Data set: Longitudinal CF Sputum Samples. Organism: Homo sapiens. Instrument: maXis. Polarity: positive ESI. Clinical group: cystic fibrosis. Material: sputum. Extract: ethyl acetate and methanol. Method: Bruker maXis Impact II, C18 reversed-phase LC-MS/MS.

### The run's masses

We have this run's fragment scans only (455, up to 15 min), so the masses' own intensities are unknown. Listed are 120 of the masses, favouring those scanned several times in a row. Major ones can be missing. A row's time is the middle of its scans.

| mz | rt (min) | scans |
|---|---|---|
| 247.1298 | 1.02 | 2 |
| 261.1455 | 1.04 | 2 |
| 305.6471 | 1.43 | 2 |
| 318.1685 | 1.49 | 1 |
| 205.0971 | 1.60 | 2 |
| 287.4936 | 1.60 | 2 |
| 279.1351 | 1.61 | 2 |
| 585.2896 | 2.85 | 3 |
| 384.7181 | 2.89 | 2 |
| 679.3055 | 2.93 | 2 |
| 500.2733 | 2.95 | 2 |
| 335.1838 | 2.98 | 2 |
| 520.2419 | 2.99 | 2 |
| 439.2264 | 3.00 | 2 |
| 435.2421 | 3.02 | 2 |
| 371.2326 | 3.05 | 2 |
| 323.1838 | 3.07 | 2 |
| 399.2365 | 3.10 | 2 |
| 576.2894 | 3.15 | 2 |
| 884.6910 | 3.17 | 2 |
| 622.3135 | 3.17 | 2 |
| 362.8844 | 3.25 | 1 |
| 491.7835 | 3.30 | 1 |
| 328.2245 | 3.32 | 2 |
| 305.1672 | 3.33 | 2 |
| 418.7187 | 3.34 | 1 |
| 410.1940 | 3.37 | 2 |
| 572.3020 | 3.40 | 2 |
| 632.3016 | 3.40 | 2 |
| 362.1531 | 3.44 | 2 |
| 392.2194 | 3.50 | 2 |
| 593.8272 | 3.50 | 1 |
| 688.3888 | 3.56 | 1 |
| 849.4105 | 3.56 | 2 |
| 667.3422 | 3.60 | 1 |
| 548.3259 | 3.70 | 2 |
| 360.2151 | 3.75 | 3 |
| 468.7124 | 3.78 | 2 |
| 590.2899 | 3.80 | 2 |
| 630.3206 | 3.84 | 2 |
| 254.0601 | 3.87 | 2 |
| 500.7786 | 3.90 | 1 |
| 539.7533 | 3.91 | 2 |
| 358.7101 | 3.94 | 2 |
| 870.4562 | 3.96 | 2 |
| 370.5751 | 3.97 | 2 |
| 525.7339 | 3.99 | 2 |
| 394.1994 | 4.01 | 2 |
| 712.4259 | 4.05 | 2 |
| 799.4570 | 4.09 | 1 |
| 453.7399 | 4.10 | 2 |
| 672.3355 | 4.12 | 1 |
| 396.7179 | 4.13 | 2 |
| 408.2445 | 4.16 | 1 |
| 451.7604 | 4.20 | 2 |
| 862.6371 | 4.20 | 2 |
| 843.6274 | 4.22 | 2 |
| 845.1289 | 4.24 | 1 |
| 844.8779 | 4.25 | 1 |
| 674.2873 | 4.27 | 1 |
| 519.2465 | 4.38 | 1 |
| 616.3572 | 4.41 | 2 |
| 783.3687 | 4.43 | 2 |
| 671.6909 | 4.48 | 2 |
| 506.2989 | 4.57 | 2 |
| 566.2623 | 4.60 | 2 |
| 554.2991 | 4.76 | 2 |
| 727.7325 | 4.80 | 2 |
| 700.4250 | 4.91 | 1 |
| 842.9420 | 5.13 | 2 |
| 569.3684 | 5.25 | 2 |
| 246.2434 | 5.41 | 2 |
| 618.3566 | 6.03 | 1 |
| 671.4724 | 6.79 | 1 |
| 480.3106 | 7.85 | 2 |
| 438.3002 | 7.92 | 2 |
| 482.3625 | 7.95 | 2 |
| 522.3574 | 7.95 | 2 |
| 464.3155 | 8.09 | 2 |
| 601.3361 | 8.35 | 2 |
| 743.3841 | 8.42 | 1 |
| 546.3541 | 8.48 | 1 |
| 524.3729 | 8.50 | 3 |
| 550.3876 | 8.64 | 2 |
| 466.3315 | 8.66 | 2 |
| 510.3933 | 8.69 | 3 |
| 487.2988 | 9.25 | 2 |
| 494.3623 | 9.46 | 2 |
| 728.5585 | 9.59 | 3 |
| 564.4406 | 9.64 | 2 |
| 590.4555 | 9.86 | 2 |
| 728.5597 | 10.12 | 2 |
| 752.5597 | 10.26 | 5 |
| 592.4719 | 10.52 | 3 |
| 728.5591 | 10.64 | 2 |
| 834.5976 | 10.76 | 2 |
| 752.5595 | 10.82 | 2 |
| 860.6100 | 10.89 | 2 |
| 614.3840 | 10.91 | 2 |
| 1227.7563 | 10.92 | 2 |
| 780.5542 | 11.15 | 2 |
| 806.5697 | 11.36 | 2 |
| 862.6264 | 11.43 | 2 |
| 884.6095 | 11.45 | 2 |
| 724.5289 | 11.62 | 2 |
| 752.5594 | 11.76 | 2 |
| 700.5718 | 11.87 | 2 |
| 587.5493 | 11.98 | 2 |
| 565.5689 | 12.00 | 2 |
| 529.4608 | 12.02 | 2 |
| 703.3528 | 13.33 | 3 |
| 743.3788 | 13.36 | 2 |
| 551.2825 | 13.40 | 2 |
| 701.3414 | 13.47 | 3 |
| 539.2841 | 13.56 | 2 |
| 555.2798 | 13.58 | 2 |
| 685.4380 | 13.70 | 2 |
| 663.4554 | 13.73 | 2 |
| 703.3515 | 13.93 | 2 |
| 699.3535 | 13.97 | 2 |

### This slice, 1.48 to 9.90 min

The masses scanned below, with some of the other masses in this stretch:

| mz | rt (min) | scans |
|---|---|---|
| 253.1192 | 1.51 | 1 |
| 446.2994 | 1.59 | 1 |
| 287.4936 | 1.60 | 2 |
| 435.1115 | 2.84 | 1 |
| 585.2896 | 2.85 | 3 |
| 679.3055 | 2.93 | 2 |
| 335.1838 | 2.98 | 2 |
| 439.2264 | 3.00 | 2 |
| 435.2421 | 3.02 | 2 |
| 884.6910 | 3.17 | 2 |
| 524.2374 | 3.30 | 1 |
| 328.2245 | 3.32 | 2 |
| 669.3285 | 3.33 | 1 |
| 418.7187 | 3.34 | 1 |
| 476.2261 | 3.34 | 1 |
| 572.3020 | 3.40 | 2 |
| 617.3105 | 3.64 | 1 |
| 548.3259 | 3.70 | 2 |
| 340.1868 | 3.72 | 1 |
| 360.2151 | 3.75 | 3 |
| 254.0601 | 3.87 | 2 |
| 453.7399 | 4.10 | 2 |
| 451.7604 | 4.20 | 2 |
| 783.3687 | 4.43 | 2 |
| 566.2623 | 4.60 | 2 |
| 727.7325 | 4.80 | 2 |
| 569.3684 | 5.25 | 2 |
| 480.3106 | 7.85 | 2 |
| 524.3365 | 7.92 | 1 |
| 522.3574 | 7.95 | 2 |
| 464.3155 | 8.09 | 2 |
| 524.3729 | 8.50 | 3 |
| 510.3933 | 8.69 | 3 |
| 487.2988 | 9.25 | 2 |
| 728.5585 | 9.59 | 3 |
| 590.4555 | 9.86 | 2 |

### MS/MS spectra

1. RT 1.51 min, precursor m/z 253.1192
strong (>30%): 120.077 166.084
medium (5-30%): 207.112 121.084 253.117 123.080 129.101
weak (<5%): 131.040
[M+H]+ of C12H16N2O4; a weak lead is Ser-phe, NC(CO)C(=O)NC(Cc1ccccc1)C(=O)O or something close to it. (p = 0.67). Class: Carboxylic acids and derivatives.
Fragment ions:
  253.117 C12H17N2O4+ (precursor)
  207.112 C11H15N2O2+ (loss of CH2O2)
  123.080 C8H11O+ (loss of C4H6N2O3)

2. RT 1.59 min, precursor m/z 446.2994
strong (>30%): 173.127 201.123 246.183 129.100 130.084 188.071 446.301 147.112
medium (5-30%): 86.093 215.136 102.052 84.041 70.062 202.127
C20H40N5O6+; most likely C20H39N5O6 as [M+H]+. No structure assigned. (p = 0.76).
Structure candidates for C20H39N5O6 [M+H]+, most likely first:
  CC(C)C(NC(=O)C(N)C(C)O)C(=O)NC(C(=O)NC(CCCCN)C(=O)O)C(C)C (in silico) (6%)
  CCC(C)C(NC(=O)C(N)CO)C(=O)NC(C(=O)NC(CCCCN)C(=O)O)C(C)C (in silico) (4%)
  CC(C)CC(N)C(=O)NC(CO)C(=O)NC(C(=O)NC(CCCCN)C(=O)O)C(C)C (in silico) (4%)
  none of these (86%)
Fragment ions:
  446.301 C20H40N5O6+ (precursor)
  201.123 C9H17N2O3+
  188.071 C11H10NO2+
  147.112 C6H15N2O2+

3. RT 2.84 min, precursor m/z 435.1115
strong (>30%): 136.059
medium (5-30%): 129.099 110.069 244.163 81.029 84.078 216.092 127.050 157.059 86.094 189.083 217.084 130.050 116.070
Low-mass fragments fit 130.050 C5H8NO3+, 127.050 C5H7N2O2+, 116.070 C5H10NO2+. No formula scored well. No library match.

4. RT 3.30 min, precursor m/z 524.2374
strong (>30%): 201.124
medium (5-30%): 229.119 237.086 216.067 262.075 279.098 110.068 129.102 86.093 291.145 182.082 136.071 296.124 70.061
C23H34N5O9+; most likely C23H33N5O9 as [M+H]+. No structure assigned. (p = 0.73). Class: Polypeptides.
Structure candidates for C23H33N5O9 [M+H]+, most likely first:
  CC(C)CC(N)C(=O)NC(CC(=O)O)C(=O)NC(CC(N)=O)C(=O)NC(Cc1ccc(O)cc1)C(=O)O (14%)
  CCC(C)C(NC(=O)C(N)CC(=O)O)C(=O)NC(CC(N)=O)C(=O)NC(Cc1ccc(O)cc1)C(=O)O (in silico) (4%)
  CC(C)CC(NC(=O)C(N)CC(=O)O)C(=O)NC(CC(N)=O)C(=O)NC(Cc1ccc(O)cc1)C(=O)O (in silico) (3%)
  none of these (79%)
Fragment ions:
  296.124 C13H18N3O5+
  279.098 C13H15N2O5+
  237.086 C11H13N2O4+
  229.119 C10H17N2O4+
  216.067 C12H10NO3+
  201.124 C9H17N2O3+
  182.082 C9H12NO3+
  136.071 C3H10N3O3+
  129.102 C6H13N2O+

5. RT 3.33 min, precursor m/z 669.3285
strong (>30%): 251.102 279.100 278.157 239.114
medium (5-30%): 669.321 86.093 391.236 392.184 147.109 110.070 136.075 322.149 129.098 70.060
Ion formula probably C30H49N6O9S+. (p = 0.59).
Structure candidates for C30H48N6O9S [M+H]+, most likely first:
  CCC(C)C(NC(=O)C(Cc1ccc(O)cc1)NC(=O)C(N)CC(=O)O)C(=O)NC(CCSC)C(=O)NC(CCCCN)C(=O)O (in silico) (12%)
  none of these (88%)
Fragment ions:
  669.321 C30H49N6O9S+ (precursor)
  392.184 C16H30N3O6S+
  278.157 C16H24NOS+
  251.102 C12H15N2O4+
  239.114 C10H15N4O3+
  136.075 C8H10NO+

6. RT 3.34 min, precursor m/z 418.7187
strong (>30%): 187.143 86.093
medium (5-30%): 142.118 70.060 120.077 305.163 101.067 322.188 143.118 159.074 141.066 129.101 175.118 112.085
Low-mass fragments fit 141.066 C6H9N2O2+. No formula scored well. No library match.

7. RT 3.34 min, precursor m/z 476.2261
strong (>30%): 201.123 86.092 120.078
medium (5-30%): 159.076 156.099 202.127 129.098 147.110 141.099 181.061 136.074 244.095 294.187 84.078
Low-mass fragments fit 159.076 C6H11N2O3+. No formula scored well. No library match.

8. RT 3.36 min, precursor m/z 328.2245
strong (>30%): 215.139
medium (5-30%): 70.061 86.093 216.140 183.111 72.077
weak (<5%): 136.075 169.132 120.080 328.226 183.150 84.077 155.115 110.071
[M+H]+ of C16H29N3O4; a weak lead is Ile-Pro-Val, CCC(C)C(N)C(=O)N1CCCC1C(=O)NC(C(=O)O)C(C)C or something close to it. (p = 0.52).
Structure candidates for C16H29N3O4 [M+H]+, most likely first:
  Ile-Pro-Val, CCC(C)C(N)C(=O)N1CCCC1C(=O)NC(C(=O)O)C(C)C (27%)
  Leu-Pro-Val, CC(C)CC(N)C(=O)N1CCCC1C(=O)NC(C(=O)O)C(C)C (13%)
  none of these (60%)
Fragment ions:
  328.226 C16H30N3O4+ (precursor)
  215.139 C10H19N2O3+ (loss of C6H11NO)
  136.075 C8H10NO+ (loss of C8H20N2O3)

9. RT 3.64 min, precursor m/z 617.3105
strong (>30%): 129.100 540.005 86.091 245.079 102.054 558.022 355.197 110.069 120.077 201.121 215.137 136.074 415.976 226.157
Low-mass fragments fit 102.054 C4H8NO2+. No formula scored well. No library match.

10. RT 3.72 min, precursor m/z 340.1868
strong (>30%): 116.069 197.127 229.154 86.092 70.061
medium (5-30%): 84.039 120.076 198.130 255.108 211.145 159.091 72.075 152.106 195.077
Composition C16H26N3O5+; not identified further. A better scan would help confirm this.

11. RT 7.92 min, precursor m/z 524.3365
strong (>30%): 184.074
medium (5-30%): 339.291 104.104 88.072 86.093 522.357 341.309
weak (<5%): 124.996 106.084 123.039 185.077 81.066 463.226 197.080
Tentatively the lipid PC 17:0 (C25H50NO8P, [M+H]+). (p = 0.59).
Fragment ions:
  339.291 C21H39O3+ (loss of C4H12NO5P)
  184.074 C5H15NO4P+

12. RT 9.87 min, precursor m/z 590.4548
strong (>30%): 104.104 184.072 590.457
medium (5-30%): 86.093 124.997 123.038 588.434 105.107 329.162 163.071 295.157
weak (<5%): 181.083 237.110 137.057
Composition C32H65NO6P+; not identified further. A better scan would help confirm this. Much of the strong signal is not assigned to this ion.

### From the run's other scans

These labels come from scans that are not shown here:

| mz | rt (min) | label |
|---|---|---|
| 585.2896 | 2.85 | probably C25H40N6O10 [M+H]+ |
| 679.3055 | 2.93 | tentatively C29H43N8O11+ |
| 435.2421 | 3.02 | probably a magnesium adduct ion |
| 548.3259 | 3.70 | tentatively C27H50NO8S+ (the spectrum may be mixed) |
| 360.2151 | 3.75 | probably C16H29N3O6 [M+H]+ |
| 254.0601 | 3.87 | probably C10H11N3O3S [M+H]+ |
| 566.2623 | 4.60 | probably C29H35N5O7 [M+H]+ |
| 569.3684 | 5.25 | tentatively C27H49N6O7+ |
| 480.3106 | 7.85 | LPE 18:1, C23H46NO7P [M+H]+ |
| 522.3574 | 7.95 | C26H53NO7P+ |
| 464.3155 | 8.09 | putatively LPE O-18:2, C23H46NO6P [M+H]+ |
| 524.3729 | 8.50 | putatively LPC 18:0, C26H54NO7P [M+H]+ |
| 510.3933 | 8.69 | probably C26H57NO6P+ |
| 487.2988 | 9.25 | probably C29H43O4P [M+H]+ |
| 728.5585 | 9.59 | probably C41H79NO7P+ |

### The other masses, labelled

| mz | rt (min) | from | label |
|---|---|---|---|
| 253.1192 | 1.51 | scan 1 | tentatively Ser-phe or an isomer, C12H16N2O4 [M+H]+ |
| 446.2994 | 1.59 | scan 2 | probably C20H39N5O6 [M+H]+ |
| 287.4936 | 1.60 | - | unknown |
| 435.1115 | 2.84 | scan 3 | unknown |
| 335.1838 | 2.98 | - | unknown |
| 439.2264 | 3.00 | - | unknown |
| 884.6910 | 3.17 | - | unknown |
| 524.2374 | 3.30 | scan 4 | probably C23H33N5O9 [M+H]+ |
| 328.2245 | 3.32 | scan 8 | tentatively Ile-Pro-Val or an isomer, C16H29N3O4 [M+H]+ |
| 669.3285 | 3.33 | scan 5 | tentatively C30H49N6O9S+ |
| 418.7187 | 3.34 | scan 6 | unknown |
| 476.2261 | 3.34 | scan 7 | unknown |
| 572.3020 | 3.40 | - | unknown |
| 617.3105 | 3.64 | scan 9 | unknown |
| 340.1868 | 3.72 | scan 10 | probably C16H26N3O5+ |
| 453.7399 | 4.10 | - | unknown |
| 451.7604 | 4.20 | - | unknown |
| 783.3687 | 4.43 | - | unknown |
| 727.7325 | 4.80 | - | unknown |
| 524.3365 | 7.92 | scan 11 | tentatively PC 17:0, C25H50NO8P [M+H]+ |
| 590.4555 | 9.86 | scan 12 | probably C32H65NO6P+ (the spectrum may be mixed) |